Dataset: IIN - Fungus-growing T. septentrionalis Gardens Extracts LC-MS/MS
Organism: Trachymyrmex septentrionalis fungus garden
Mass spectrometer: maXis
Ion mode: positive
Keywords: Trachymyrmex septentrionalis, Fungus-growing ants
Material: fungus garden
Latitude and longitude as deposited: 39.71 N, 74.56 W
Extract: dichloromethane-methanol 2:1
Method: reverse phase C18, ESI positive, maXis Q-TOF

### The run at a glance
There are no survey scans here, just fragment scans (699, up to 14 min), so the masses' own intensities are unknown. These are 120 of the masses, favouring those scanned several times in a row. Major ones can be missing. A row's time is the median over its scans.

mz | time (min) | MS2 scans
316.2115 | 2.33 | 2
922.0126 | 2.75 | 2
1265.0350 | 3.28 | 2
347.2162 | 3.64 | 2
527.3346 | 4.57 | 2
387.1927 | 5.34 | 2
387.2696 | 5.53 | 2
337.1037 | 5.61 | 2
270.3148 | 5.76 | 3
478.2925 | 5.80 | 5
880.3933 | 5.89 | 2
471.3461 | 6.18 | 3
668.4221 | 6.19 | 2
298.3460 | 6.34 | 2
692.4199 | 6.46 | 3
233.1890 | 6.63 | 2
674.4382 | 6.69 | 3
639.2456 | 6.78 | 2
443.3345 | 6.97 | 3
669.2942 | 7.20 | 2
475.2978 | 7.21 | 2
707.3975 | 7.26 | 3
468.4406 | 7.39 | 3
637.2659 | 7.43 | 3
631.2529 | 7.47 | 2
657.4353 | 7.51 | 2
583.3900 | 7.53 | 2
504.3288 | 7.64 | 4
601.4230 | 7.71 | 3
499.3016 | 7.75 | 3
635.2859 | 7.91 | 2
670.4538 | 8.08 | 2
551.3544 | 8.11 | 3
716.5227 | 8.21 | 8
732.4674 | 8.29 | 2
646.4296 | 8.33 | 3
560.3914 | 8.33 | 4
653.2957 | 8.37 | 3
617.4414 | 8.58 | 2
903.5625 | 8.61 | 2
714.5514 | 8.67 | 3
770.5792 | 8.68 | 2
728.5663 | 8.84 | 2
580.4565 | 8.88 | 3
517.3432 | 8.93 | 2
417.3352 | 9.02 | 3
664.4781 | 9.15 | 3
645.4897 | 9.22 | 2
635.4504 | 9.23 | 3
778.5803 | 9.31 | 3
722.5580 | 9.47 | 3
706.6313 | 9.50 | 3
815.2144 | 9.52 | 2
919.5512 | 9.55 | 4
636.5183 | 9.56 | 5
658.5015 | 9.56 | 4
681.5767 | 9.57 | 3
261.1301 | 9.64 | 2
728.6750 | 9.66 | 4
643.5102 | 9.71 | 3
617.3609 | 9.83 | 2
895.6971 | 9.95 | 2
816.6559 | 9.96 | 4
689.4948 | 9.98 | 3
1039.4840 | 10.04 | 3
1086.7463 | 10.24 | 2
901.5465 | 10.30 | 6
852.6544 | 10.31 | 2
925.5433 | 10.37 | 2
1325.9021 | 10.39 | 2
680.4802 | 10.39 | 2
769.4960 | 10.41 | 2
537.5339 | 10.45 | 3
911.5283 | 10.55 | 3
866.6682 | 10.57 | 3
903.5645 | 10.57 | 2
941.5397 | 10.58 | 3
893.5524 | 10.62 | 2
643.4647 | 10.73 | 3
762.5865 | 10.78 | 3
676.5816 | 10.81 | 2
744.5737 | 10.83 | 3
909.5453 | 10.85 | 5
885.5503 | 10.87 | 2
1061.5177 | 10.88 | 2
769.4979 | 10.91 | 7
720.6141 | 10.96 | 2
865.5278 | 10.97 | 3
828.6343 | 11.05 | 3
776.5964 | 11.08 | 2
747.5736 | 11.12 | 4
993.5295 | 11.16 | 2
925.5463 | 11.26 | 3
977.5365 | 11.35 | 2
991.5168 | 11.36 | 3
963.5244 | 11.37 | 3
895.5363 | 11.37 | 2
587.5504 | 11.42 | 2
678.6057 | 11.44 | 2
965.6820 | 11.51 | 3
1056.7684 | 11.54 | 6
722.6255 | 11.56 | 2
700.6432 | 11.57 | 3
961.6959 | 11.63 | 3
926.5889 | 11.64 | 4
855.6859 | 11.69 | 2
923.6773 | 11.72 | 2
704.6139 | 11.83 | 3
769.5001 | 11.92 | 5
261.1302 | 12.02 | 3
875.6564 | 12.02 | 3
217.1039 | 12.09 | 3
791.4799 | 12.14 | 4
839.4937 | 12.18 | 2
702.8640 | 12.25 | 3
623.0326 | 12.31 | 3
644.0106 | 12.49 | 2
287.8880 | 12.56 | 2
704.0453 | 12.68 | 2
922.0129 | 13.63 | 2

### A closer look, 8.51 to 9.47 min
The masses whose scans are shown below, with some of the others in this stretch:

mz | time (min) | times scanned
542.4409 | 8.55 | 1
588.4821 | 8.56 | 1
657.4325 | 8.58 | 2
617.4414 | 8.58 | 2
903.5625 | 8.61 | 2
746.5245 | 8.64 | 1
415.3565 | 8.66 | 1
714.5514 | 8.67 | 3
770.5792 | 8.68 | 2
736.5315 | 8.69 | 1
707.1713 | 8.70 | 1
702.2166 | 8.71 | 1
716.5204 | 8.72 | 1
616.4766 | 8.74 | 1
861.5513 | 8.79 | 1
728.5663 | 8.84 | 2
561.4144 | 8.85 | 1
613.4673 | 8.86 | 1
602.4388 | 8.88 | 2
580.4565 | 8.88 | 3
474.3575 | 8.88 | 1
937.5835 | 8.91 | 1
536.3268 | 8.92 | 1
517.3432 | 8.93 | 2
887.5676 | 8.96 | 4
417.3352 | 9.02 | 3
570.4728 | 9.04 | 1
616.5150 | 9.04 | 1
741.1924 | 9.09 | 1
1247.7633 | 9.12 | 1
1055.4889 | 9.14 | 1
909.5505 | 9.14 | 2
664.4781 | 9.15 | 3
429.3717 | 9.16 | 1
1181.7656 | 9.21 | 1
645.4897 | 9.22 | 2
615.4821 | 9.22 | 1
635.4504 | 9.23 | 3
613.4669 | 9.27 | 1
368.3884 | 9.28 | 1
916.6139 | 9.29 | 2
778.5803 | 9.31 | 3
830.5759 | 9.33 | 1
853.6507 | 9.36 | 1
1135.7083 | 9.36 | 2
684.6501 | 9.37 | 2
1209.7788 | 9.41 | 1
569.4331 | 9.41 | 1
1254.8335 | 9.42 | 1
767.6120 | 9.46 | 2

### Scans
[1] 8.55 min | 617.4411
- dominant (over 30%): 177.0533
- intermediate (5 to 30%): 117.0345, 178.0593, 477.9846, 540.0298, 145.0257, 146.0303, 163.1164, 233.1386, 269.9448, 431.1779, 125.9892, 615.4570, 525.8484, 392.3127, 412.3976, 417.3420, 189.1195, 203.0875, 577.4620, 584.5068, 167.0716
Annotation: Tentative composition C37H61O7+.
Peak formulas, by exact mass:
117.0345 = C8H5O+
167.0716 = C9H11O3+
177.0533 = C10H9O3+
233.1386 = C11H21O5+

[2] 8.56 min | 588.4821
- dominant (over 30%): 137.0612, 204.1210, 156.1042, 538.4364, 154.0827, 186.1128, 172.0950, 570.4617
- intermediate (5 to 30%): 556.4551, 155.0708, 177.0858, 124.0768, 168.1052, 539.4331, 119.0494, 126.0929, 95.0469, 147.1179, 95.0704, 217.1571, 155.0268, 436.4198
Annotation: Neutral losses: CH4O to 556.4551. Fragments with one fitting formula: 147.1179 C11H15+, 124.0768 C7H10NO+. No confident formula. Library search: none.

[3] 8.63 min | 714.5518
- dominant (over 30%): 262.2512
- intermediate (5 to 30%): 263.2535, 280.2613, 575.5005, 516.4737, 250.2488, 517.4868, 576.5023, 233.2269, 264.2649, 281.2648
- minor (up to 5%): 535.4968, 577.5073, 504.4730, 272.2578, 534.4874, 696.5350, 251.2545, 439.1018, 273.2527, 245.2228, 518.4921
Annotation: Tentatively the lipid HexCer 34:2;O3 (C40H75NO9, [M+H]+).
Peak formulas, by exact mass:
233.2269 = C17H29+
262.2512 = C18H32N+
272.2578 = C16H34NO2+
280.2613 = C18H34NO+
504.4730 = C33H62NO2+
534.4874 = C34H64NO3+
575.5005 = C37H67O4+
576.5023 = C36H66NO4+
696.5350 = C40H74NO8+ loss of H2O

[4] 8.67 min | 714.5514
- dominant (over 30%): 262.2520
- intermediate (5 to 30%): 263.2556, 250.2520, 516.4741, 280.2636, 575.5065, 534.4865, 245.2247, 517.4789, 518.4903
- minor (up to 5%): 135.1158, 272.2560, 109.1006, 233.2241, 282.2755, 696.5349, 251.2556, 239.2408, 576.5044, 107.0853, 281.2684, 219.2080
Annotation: Tentatively the lipid HexCer 34:2;O3 (C40H75NO9, [M+H]+).
Peak formulas, by exact mass:
109.1006 = C8H13+
135.1158 = C10H15+
245.2247 = C18H29+
250.2520 = C17H32N+
262.2520 = C18H32N+
272.2560 = C16H34NO2+
280.2636 = C18H34NO+
518.4903 = C34H64NO2+
534.4865 = C34H64NO3+
575.5065 = C37H67O4+

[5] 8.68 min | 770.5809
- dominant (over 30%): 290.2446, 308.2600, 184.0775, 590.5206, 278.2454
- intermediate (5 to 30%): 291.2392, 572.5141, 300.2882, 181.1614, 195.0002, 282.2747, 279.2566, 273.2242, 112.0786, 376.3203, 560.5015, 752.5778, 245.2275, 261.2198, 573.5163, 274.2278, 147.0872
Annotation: Tentatively the lipid HexCer 37:3;O4 (C43H79NO10, [M+H]+).
Peak formulas, by exact mass:
245.2275 = C18H29+
261.2198 = C18H29O+
278.2454 = C18H32NO+
300.2882 = C18H38NO2+
308.2600 = C19H34NO2+
376.3203 = C24H42NO2+
560.5015 = C36H66NO3+

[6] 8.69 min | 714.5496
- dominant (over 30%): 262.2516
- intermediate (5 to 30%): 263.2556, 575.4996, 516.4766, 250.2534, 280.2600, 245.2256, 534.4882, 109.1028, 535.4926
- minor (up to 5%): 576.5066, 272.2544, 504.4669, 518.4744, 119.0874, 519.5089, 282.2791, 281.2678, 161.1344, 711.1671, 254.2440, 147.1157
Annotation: Tentatively the lipid HexCer 34:2;O3 (C40H75NO9, [M+H]+).
Peak formulas, by exact mass:
245.2256 = C18H29+
250.2534 = C17H32N+
262.2516 = C18H32N+
516.4766 = C34H62NO2+
534.4882 = C34H64NO3+
575.4996 = C37H67O4+

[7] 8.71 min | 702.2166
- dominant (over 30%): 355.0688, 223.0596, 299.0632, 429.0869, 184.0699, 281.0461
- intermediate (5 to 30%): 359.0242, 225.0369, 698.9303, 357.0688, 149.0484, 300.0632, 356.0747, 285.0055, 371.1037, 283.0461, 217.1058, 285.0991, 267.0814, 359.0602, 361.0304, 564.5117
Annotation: Reads as siloxane background ion. A better scan would help confirm this.

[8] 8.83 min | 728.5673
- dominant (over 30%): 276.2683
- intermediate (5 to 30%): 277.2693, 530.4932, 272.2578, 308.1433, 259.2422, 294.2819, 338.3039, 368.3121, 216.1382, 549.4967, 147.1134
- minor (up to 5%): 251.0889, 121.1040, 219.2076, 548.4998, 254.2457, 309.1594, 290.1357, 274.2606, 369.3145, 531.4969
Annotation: Lipid HexCer 35:2;O3 (C41H77NO9, [M+H]+); chains and positions are not fixed.
Peak formulas, by exact mass:
216.1382 = C14H18NO+
254.2457 = C16H32NO+
259.2422 = C19H31+
272.2578 = C16H34NO2+
276.2683 = C19H34N+
338.3039 = C21H40NO2+
530.4932 = C35H64NO2+
548.4998 = C35H66NO3+

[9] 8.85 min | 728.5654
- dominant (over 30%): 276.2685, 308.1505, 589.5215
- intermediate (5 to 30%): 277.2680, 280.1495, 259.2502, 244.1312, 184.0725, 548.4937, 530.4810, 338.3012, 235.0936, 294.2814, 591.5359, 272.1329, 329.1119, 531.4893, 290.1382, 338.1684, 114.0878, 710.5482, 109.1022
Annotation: Tentative composition C41H78NO9+. Class: Sphingolipids.
Peak formulas, by exact mass:
109.1022 = C8H13+
244.1312 = C15H18NO2+
272.1329 = C9H22NO8+
276.2685 = C19H34N+
290.1382 = C16H20NO4+
294.2814 = C19H36NO+
308.1505 = C16H22NO5+
530.4810 = C31H64NO5+
531.4893 = C39H63+
589.5215 = C38H69O4+
591.5359 = C38H71O4+

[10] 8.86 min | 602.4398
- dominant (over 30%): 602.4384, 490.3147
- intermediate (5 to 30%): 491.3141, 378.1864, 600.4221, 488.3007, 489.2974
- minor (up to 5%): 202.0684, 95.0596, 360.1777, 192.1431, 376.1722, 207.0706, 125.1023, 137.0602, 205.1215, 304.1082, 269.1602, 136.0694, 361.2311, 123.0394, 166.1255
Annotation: Tentative composition C34H61NNaO6+.
Peak formulas, by exact mass:
137.0602 = C8H9O2+
202.0684 = C6H13NNaO5+
360.1777 = C18H27NNaO5+
376.1722 = C18H27NNaO6+
378.1864 = C18H29NNaO6+
488.3007 = C26H43NNaO6+
490.3147 = C26H45NNaO6+
602.4384 = C34H61NNaO6+ (precursor)

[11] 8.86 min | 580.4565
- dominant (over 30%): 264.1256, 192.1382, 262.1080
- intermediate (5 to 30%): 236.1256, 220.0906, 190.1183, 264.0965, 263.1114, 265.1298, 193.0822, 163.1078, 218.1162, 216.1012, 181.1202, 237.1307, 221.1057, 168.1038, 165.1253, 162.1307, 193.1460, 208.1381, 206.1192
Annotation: Tentative composition C34H62NO6+. Another ion of the same compound would help confirm this.

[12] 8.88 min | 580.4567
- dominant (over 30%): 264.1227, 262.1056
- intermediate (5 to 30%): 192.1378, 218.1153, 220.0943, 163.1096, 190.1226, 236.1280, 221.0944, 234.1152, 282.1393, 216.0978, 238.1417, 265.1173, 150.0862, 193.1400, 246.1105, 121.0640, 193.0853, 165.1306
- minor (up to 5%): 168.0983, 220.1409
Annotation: Tentative composition C34H62NO6+. Another ion of the same compound would help confirm this.
Peak formulas, by exact mass:
121.0640 = C8H9O+
190.1226 = C12H16NO+
192.1378 = C12H18NO+
193.0853 = C11H13O3+
221.0944 = C16H13O+
236.1280 = C13H18NO3+
238.1417 = C13H20NO3+
246.1105 = C14H16NO3+
262.1056 = C14H16NO4+
264.1227 = C14H18NO4+

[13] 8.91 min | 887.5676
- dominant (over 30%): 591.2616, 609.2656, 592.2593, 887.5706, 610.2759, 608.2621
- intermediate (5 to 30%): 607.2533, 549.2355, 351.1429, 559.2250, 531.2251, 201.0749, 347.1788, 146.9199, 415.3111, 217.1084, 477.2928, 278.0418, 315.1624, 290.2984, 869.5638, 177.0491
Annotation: Tentative composition C55H75N4O6+. Class: Tetrapyrroles and derivatives.
Structure candidates for C55H74N4O6 [M+H]+, most likely first:
0.13 Bacteriochlorophyll B, CC=C1c2cc3[nH]c4c(c3C)C(=O)C(C(=O)OC)c4c3nc(cc4[nH]c(cc(n2)C1C)c(C(C)=O)c4C)C(C)C3CCC(=O)OCC=C(C)CCCC(C)CCCC(C)CCCC(C)C
0.08 C=Cc1c2[nH]c(c1C)C=C1NC(=C3c4[nH]c(c(C)c4C(=O)C3C(=O)OC)C=c3[nH]c(c(C=O)c3CC)=C2)C(CCC(=O)OCC=C(C)CCCC(C)CCCC(C)CCCC(C)C)C1C
0.79 not listed
Peak formulas, by exact mass:
177.0491 = C5H9N2O5+
201.0749 = C9H13O5+
278.0418 = C11H8N3O6+
315.1624 = C20H19N4+
347.1788 = C27H23+
351.1429 = C19H19N4O3+
415.3111 = C29H39N2+
549.2355 = C34H33N2O5+
559.2250 = C35H31N2O5+
591.2616 = C35H35N4O5+
607.2533 = C35H35N4O6+
609.2656 = C35H37N4O6+
869.5638 = C55H73N4O5+ loss of H2O
887.5706 = C55H75N4O6+ (precursor)

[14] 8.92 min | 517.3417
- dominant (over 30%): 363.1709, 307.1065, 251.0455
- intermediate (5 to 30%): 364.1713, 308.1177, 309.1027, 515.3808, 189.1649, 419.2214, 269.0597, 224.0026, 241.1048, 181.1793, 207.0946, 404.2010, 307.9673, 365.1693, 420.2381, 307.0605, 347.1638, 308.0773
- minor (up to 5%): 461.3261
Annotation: Formula candidates: C33H45N2O3+, score 0.17. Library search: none.

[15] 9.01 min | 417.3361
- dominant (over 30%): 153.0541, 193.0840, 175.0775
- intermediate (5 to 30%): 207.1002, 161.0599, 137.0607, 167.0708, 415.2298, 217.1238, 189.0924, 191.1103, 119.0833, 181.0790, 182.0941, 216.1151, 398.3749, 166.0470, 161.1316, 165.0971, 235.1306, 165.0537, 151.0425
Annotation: Ion formula C27H45O3+; adduct and structure open.
Peak formulas, by exact mass:
137.0607 = C8H9O2+
153.0541 = C8H9O3+
161.0599 = C10H9O2+
161.1316 = C12H17+
165.0537 = C9H9O3+
167.0708 = C9H11O3+
189.0924 = C12H13O2+
207.1002 = C12H15O3+
217.1238 = C14H17O2+

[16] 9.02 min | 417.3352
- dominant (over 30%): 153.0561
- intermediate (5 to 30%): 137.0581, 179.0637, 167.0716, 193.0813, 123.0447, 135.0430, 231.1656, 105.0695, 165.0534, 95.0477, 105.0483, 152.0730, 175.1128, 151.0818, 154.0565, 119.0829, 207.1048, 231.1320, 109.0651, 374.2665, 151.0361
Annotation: Ion formula C27H45O3+; adduct and structure open.

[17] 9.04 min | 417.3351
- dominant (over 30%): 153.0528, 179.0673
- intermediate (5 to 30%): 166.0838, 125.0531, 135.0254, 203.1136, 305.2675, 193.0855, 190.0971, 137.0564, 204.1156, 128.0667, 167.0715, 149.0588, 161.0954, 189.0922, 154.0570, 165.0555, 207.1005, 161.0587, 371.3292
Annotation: Tentative composition C27H45O3+. Some main peaks are unassigned, so the spectrum may be mixed.

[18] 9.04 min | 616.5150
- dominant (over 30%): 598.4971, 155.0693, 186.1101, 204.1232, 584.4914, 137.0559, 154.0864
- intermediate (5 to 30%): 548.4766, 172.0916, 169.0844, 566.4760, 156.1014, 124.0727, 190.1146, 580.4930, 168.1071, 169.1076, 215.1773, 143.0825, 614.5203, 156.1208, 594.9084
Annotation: Neutral losses: CH4O to 584.4914, 2 H2O to 580.4930. No confident formula. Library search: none.

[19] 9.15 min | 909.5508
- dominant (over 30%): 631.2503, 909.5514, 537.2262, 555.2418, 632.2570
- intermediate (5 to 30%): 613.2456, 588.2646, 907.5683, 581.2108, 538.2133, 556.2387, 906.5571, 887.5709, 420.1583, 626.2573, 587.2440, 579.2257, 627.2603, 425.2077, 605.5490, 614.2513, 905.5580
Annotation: Tentative composition C55H74N4NaO6+.
Structure candidates for C55H74N4O6 [M+Na]+, most likely first:
0.20 Bacteriochlorophyll B, CC=C1c2cc3[nH]c4c(c3C)C(=O)C(C(=O)OC)c4c3nc(cc4[nH]c(cc(n2)C1C)c(C(C)=O)c4C)C(C)C3CCC(=O)OCC=C(C)CCCC(C)CCCC(C)CCCC(C)C
0.80 not listed
Peak formulas, by exact mass:
538.2133 = C33H29N3NaO3+
556.2387 = C30H35N3NaO6+
581.2108 = C34H30N4NaO4+
613.2456 = C35H34N4NaO5+
626.2573 = C37H37N3NaO5+
627.2603 = C36H36N4NaO5+
909.5514 = C55H74N4NaO6+ (precursor)

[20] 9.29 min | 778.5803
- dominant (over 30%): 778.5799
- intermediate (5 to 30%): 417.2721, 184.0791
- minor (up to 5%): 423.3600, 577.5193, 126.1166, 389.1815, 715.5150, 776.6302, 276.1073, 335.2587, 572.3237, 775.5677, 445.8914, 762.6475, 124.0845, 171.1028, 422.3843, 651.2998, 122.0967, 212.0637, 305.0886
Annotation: Tentative composition C43H81NNaO9+. Another ion of the same compound would help confirm this.
Peak formulas, by exact mass:
122.0967 = C8H12N+
171.1028 = C9H15O3+
335.2587 = C21H35O3+
389.1815 = C18H29O9+
778.5799 = C43H81NNaO9+ (precursor)

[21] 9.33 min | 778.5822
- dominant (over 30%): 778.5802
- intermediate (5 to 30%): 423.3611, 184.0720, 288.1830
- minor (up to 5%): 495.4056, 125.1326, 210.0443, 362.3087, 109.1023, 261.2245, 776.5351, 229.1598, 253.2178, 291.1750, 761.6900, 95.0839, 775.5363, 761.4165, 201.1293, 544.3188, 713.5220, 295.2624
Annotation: Fragments with one fitting formula: 125.1326 C9H17+, 109.1023 C8H13+. No confident formula. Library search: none.

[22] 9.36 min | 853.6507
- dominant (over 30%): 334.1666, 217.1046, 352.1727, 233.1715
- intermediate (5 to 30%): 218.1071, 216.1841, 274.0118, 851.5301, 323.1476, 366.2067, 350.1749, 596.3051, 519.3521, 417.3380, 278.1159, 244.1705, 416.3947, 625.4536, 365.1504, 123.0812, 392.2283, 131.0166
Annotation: Fragments with one fitting formula: 123.0812 C8H11O+. No confident formula. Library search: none.

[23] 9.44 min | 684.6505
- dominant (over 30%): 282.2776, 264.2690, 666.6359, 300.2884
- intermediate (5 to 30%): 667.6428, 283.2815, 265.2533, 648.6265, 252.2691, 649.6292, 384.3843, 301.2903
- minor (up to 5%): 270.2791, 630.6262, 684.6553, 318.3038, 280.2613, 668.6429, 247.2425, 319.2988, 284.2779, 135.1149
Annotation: Tentatively the lipid Cer 42:0;O4 (C42H85NO5, [M+H]+).
Peak formulas, by exact mass:
252.2691 = C17H34N+
264.2690 = C18H34N+
265.2533 = C18H33O+
270.2791 = C17H36NO+
282.2776 = C18H36NO+
300.2884 = C18H38NO2+
384.3843 = C24H50NO2+
648.6265 = C42H82NO3+ loss of 2 H2O
666.6359 = C42H84NO4+ loss of H2O
684.6553 = C42H86NO5+ (precursor)

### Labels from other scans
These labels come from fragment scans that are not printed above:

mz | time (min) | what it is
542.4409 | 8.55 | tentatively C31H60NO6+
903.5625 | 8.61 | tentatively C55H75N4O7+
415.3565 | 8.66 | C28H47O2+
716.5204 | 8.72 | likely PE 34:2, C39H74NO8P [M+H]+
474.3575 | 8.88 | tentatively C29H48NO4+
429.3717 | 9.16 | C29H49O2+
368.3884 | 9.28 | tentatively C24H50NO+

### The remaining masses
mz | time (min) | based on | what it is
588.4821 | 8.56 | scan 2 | unlabelled
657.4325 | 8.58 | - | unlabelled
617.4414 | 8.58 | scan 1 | tentatively C37H61O7+
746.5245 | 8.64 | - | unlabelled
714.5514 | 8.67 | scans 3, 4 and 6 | tentatively HexCer 34:2;O3, C40H75NO9 [M+H]+
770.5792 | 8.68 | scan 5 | tentatively HexCer 37:3;O4, C43H79NO10 [M+H]+
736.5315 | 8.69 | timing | probably [M+Na]+ of the molecule that gives 714.5514 (tentatively HexCer 34:2;O3)
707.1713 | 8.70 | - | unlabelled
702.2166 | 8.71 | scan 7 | probably a siloxane background ion
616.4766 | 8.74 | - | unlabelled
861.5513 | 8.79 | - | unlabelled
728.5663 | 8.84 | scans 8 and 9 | HexCer 35:2;O3, C41H77NO9 [M+H]+
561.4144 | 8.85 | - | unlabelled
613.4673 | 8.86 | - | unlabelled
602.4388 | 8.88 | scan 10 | tentatively C34H61NNaO6+
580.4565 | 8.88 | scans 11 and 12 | tentatively C34H62NO6+
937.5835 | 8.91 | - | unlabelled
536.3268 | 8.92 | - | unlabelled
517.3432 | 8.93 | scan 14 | unlabelled
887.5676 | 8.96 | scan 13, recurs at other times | tentatively C55H75N4O6+ (perhaps background, or a peak's tail)
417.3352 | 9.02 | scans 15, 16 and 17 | C27H45O3+
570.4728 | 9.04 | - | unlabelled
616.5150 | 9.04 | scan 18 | unlabelled
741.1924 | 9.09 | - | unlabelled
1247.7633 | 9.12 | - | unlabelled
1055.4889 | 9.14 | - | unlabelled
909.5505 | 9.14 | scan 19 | tentatively C55H74N4NaO6+
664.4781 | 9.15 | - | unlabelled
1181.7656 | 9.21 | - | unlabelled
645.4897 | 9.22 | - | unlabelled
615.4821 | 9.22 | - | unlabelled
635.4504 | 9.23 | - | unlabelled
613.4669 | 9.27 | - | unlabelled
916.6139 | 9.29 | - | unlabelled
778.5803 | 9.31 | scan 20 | tentatively C43H81NNaO9+
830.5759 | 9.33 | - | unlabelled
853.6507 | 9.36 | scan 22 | unlabelled
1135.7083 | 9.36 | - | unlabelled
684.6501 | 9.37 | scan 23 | tentatively Cer 42:0;O4, C42H85NO5 [M+H]+
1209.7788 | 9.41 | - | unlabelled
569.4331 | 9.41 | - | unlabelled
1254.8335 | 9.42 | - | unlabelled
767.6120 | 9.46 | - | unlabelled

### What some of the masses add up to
- At 8.67 min, 2 masses probably come from one molecule, tentatively HexCer 34:2;O3 (C40H75NO9): 714.5514 [M+H]+ and 736.5315 [M+Na]+.